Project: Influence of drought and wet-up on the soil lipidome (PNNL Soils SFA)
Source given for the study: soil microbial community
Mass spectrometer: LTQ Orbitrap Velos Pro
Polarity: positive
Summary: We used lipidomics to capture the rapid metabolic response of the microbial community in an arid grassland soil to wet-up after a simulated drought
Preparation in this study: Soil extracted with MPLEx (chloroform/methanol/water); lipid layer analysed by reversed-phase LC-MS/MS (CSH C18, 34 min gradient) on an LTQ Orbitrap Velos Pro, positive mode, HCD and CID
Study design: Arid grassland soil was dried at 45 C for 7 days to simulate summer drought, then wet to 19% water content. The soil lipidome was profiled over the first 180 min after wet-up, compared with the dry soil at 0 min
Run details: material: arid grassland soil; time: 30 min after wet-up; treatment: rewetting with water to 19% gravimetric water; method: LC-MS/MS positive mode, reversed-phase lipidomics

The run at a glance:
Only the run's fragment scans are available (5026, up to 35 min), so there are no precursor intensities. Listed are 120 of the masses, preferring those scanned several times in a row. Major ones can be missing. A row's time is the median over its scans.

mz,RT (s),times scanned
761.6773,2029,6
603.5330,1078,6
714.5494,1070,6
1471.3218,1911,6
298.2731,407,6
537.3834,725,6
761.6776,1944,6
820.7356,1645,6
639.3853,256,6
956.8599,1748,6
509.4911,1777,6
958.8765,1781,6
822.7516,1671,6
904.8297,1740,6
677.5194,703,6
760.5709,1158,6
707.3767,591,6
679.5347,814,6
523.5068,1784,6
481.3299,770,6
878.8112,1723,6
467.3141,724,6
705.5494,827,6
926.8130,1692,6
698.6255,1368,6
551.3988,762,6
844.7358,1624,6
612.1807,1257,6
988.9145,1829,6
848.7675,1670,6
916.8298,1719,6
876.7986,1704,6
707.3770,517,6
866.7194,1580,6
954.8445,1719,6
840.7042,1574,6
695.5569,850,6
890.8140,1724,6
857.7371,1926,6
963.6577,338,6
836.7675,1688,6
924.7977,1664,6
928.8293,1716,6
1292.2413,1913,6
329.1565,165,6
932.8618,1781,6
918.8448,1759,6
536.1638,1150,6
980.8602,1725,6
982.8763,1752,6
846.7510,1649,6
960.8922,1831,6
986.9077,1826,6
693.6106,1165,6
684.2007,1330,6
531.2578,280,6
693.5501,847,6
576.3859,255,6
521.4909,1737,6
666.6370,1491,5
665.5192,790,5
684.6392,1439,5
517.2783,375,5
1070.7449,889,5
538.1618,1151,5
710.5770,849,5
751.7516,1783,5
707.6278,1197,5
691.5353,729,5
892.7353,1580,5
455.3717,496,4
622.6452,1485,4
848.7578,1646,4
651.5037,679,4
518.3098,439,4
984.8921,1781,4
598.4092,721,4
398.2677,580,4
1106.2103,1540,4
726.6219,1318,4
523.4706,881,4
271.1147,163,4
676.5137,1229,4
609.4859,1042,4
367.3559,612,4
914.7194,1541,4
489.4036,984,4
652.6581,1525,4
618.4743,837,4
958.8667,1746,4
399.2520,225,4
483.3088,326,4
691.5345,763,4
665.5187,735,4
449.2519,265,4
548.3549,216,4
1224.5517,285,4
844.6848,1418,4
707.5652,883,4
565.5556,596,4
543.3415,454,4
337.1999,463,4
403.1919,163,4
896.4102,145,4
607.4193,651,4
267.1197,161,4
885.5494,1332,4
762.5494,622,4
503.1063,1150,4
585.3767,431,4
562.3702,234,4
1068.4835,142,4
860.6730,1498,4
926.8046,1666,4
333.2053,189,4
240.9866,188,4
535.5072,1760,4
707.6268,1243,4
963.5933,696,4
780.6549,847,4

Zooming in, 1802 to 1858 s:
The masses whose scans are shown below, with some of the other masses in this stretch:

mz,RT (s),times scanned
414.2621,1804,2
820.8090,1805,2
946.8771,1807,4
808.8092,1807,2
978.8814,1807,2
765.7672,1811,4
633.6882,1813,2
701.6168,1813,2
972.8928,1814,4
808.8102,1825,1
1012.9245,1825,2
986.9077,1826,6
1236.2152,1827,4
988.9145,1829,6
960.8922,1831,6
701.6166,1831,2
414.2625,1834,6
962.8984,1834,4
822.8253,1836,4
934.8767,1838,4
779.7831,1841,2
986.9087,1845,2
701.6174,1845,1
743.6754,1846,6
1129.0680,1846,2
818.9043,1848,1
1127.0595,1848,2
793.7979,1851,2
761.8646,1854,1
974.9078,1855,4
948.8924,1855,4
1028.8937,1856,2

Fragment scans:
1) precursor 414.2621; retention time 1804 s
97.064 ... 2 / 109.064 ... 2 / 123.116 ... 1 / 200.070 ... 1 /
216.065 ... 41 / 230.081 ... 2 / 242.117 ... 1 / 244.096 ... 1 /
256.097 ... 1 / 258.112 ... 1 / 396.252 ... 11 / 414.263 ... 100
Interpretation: Ion C25H36NO4+, likely [M+H]+ of C25H35NO4; structure open.
Ranked candidates for C25H35NO4 [M+H]+: CCC(C)CC(C)CCC1CCCC(c2c(O)c(-c3ccc(O)cc3)c[nH]c2=O)O1 (21%) | CCC(C)CC(C)CCC1CCCC(c2c(O)c(-c3ccccc3)cn(O)c2=O)O1 (in silico) (4%) | none of these (75%)
Assigned peaks: 414.263 = C25H36NO4+ precursor | 396.252 = C25H34NO3+ (loss of H2O) | 230.081 = C13H12NO3+ | 216.065 = C12H10NO3+ | 109.064 = C7H9O+ | 97.064 = C6H9O+

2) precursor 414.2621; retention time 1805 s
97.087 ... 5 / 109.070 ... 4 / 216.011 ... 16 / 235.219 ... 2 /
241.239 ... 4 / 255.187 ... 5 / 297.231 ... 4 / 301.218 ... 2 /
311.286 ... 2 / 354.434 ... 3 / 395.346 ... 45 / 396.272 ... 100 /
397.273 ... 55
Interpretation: The ion is C25H36NO4+. A better scan would help confirm this. Some main peaks are unassigned, so the spectrum may be mixed.

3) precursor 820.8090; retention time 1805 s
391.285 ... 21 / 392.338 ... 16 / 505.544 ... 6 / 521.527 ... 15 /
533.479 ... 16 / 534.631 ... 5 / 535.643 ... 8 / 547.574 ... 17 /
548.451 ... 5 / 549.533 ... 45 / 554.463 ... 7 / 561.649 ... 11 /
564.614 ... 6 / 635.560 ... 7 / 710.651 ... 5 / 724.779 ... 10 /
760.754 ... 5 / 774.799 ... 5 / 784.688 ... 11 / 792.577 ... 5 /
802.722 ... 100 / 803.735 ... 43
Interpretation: The ion is C53H106NO4+. A better scan would help confirm this.

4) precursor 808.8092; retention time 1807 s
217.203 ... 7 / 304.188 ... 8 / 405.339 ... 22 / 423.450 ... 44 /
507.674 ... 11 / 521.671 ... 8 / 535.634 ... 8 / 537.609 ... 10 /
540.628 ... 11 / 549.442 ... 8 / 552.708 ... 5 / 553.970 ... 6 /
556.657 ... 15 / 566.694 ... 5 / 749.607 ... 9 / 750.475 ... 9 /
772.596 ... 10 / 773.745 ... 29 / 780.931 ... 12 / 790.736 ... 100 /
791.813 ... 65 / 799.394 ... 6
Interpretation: Tentative composition C52H106NO4+. A better scan would help confirm this.

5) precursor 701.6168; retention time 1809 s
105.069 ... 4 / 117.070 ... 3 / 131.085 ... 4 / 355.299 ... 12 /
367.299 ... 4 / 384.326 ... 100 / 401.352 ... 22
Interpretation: [M+H]+ of C44H80N2O4; a weak lead is CCCCCCC(O)CCCCCCCCCCC(=O)NCc1cccc(CNC(=O)CCCCCCCCCCC(O)CCCCCC)c1 or something close to it. Likely class: Fatty Acyls.
Assigned peaks: 401.352 = C26H45N2O+ | 384.326 = C26H42NO+ | 367.299 = C26H39O+ | 355.299 = C25H39O+ | 131.085 = C10H11+ | 105.069 = C8H9+

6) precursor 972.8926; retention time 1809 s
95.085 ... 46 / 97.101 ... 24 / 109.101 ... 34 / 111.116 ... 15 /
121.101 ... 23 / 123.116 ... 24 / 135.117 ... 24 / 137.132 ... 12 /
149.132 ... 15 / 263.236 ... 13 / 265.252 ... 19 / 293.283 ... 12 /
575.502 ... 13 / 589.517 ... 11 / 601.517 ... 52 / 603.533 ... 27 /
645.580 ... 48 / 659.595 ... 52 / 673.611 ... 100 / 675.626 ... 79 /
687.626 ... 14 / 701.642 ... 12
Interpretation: Lipid: TG 59:3 (C62H114O6, [M+NH4]+). Sum composition; the individual chains are not resolved.
Assigned peaks: 701.642 = C46H85O4+ | 687.626 = C45H83O4+ | 675.626 = C44H83O4+ | 673.611 = C44H81O4+ | 659.595 = C43H79O4+ | 645.580 = C42H77O4+ | 603.533 = C39H71O4+ | 601.517 = C39H69O4+ | 589.517 = C38H69O4+ | 575.502 = C37H67O4+ | 293.283 = C20H37O+ | 265.252 = C18H33O+ | 263.236 = C18H31O+ | 149.132 = C11H17+ | 137.132 = C10H17+ | 135.117 = C10H15+ | 123.116 = C9H15+ | 121.101 = C9H13+ | 111.116 = C8H15+ | 109.101 = C8H13+ | 97.101 = C7H13+ | 95.085 = C7H11+

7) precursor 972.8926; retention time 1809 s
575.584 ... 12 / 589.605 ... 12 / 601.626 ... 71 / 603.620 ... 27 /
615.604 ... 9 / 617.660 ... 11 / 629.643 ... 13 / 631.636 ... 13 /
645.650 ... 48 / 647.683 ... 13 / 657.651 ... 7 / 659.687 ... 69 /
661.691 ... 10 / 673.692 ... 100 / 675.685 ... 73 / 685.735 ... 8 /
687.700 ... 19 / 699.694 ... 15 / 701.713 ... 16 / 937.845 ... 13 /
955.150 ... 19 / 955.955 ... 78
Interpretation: Tentative composition C62H118NO6+.

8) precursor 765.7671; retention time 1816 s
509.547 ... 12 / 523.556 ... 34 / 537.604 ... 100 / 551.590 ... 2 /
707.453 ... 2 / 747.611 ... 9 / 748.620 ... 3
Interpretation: Tentative composition C50H101O4+. A better scan would help confirm this. Some main peaks are unassigned, so the spectrum may be mixed.

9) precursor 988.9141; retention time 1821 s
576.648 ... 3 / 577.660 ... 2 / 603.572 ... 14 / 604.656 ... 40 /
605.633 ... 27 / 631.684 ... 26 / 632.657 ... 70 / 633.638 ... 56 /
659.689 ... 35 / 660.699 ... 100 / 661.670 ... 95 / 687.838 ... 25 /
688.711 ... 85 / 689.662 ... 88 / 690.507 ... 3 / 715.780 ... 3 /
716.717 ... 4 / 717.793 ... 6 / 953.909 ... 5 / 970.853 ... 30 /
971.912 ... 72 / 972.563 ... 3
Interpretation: Tentative composition C63H120NO6+. The selected precursor is its M+2 isotope peak.

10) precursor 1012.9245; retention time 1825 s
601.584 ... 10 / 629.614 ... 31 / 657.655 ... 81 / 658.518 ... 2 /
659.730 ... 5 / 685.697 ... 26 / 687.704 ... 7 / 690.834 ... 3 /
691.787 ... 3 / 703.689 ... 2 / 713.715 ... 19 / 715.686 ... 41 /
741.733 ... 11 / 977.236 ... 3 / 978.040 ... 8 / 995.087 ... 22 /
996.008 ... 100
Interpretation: Tentative composition C65H122NO6+.

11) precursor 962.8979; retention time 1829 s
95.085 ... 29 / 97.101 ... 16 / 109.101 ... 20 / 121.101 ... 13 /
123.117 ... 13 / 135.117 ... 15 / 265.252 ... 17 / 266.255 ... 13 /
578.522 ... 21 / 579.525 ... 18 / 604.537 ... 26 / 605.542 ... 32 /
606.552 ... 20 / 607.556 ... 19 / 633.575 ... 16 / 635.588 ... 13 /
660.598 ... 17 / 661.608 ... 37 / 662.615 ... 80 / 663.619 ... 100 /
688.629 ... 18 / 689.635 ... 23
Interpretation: Tentative composition C61H118NO6+. The selected precursor is its M+2 isotope peak.

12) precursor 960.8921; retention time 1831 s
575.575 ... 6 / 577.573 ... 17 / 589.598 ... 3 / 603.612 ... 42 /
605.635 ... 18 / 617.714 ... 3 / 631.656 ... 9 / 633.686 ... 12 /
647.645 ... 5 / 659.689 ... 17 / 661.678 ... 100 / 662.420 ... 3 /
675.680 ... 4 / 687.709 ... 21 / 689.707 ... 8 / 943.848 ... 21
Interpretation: Tentative composition C61H118NO6+.

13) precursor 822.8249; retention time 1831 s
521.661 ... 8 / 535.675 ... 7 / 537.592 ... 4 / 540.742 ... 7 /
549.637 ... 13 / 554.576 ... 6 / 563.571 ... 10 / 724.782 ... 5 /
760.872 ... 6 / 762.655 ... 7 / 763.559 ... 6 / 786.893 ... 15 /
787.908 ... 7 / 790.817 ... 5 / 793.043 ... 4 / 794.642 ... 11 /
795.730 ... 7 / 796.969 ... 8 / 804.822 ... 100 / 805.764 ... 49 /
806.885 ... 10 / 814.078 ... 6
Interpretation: Tentative composition C53H108NO4+.

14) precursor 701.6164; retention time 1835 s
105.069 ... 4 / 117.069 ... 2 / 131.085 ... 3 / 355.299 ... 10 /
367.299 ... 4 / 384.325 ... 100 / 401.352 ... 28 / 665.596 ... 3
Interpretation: [M+H]+ of C44H80N2O4; a weak lead is CCCCCCC(O)CCCCCCCCCCC(=O)NCc1cccc(CNC(=O)CCCCCCCCCCC(O)CCCCCC)c1 or something close to it. Likely class: Fatty Acyls.
Assigned peaks: 401.352 = C26H45N2O+ | 384.325 = C26H42NO+ | 367.299 = C26H39O+ | 355.299 = C25H39O+

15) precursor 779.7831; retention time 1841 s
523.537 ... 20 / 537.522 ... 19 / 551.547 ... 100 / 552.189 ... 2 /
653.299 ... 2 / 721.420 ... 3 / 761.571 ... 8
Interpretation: Tentative composition C51H103O4+. A better scan would help confirm this. Some main peaks are unassigned, so the spectrum may be mixed.

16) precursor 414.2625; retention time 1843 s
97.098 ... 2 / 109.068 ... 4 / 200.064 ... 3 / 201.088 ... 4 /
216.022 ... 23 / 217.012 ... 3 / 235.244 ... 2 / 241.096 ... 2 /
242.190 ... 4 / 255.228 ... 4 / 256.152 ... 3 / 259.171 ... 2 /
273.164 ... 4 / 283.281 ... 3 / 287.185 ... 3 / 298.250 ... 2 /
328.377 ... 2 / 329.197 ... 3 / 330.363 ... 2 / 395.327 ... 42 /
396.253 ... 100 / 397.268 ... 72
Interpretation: Tentative composition C25H36NO4+.

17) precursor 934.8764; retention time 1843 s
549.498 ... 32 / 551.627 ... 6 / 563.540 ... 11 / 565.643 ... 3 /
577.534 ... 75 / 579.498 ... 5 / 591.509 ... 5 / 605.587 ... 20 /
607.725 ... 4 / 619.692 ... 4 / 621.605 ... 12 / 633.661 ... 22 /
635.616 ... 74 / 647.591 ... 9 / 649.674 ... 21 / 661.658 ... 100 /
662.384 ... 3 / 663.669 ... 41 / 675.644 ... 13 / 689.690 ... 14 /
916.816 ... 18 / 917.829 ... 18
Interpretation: Tentative composition C59H116NO6+.

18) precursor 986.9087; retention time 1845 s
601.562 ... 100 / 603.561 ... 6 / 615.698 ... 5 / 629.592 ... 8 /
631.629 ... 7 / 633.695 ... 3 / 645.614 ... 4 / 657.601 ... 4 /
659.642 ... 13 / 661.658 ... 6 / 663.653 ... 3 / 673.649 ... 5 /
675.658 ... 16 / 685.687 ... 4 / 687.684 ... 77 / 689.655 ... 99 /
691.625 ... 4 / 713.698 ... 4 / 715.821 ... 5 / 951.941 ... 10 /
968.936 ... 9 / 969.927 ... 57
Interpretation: The ion is C63H120NO6+.

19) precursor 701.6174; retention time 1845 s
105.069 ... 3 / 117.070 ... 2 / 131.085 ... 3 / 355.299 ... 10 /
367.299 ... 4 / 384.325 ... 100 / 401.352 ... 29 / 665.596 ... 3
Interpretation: [M+H]+ of C44H80N2O4; a weak lead is CCCCCCC(O)CCCCCCCCCCC(=O)NCc1cccc(CNC(=O)CCCCCCCCCCC(O)CCCCCC)c1 or something close to it. Likely class: Fatty Acyls.
Assigned peaks: 401.352 = C26H45N2O+ | 384.325 = C26H42NO+ | 355.299 = C25H39O+

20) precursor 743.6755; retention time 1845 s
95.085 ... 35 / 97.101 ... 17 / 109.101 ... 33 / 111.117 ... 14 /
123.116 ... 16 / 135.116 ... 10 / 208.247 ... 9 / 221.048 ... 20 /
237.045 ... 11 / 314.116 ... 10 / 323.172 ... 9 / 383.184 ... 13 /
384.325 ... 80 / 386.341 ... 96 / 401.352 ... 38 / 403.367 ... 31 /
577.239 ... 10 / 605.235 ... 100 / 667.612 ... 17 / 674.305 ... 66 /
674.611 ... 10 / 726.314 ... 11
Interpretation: By mass alone: 135.116 C10H15+, 123.116 C9H15+, 111.117 C8H15+, 109.101 C8H13+, 97.101 C7H13+, 95.085 C7H11+. Formula: undetermined. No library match.

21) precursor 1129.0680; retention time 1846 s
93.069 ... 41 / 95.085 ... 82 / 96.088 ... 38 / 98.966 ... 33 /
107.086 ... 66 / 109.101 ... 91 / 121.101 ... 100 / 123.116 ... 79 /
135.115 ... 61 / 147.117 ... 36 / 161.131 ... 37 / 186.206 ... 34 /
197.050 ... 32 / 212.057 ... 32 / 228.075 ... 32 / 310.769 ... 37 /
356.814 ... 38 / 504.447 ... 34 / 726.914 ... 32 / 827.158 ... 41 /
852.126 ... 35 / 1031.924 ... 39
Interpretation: Tentative composition C73H140NO6+. The selected precursor is its M+2 isotope peak.

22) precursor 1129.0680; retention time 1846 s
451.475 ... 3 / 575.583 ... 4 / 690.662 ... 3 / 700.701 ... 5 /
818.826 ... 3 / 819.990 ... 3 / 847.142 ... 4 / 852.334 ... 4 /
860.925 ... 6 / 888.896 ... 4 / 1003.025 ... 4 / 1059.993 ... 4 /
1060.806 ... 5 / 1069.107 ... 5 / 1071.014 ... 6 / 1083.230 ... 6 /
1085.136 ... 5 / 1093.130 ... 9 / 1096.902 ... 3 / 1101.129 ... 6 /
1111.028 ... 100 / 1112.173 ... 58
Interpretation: Tentative composition C73H140NO6+. The selected precursor is its M+2 isotope peak.

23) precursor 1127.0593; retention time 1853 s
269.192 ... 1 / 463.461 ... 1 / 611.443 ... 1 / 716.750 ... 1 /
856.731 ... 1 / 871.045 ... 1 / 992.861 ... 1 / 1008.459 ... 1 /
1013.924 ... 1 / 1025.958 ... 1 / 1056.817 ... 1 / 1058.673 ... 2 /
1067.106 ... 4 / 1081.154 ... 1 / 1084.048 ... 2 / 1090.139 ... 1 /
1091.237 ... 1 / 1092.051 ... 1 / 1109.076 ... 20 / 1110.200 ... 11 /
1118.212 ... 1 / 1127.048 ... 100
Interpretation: Tentative composition C73H140NO6+. A better scan would help confirm this.

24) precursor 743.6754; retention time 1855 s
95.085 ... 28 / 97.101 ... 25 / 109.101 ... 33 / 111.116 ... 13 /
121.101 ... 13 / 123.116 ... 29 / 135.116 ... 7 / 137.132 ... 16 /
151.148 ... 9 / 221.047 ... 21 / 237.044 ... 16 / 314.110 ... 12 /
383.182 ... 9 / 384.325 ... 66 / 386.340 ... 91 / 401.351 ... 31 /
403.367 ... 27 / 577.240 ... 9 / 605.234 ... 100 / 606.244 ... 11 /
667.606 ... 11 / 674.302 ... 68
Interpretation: Tentative composition C49H88N2NaO+. A better scan would help confirm this.
Assigned peaks: 403.367 = C26H47N2O+ | 386.340 = C26H44NO+ | 384.325 = C26H42NO+ | 151.148 = C11H19+ | 137.132 = C10H17+ | 135.116 = C10H15+ | 123.116 = C9H15+ | 121.101 = C9H13+ | 111.116 = C8H15+ | 109.101 = C8H13+ | 97.101 = C7H13+ | 95.085 = C7H11+

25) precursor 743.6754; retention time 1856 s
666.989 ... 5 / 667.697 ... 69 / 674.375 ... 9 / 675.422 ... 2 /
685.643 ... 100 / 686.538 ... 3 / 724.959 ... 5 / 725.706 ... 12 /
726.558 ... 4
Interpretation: Tentative composition C49H88N2NaO+. A better scan would help confirm this.

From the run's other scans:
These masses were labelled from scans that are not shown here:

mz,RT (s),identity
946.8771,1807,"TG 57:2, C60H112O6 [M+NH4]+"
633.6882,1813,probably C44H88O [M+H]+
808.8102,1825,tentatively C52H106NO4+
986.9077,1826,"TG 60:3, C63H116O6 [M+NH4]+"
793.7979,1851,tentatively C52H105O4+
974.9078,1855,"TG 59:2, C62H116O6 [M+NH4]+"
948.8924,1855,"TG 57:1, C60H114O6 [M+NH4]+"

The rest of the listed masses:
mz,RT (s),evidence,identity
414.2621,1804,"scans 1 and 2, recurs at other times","probably C25H35NO4 [M+H]+ (perhaps background, or a peak's tail)"
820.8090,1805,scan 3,probably C53H106NO4+
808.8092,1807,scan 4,tentatively C52H106NO4+
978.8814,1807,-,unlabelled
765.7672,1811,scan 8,tentatively C50H101O4+ (the spectrum may be mixed)
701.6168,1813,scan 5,"tentatively CCCCCCC(O)CCCCCCCCCCC(=O)NCc1cccc(CNC(=O)CCCCCCCCCCC(O)CCCCCC)c1 or an isomer, C44H80N2O4 [M+H]+, usually a lab contaminant"
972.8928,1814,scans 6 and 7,"TG 59:3, C62H114O6 [M+NH4]+"
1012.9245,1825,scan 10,tentatively C65H122NO6+
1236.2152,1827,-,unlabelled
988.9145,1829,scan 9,perhaps an isotope peak of C63H120NO6+
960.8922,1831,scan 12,tentatively C61H118NO6+
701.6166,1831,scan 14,"tentatively CCCCCCC(O)CCCCCCCCCCC(=O)NCc1cccc(CNC(=O)CCCCCCCCCCC(O)CCCCCC)c1 or an isomer, C44H80N2O4 [M+H]+, usually a lab contaminant"
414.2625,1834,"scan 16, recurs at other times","tentatively C25H36NO4+ (perhaps background, or a peak's tail)"
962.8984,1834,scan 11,perhaps an isotope peak of C61H118NO6+
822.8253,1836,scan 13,tentatively C53H108NO4+
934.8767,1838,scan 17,tentatively C59H116NO6+
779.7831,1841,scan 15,tentatively C51H103O4+ (the spectrum may be mixed)
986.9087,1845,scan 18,probably C63H120NO6+
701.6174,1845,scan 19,"tentatively CCCCCCC(O)CCCCCCCCCCC(=O)NCc1cccc(CNC(=O)CCCCCCCCCCC(O)CCCCCC)c1 or an isomer, C44H80N2O4 [M+H]+, usually a lab contaminant"
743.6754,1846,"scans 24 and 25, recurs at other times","tentatively C49H88N2NaO+ (perhaps background, or a peak's tail)"
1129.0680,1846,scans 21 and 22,perhaps an isotope peak of C73H140NO6+
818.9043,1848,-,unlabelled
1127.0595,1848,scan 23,tentatively C73H140NO6+
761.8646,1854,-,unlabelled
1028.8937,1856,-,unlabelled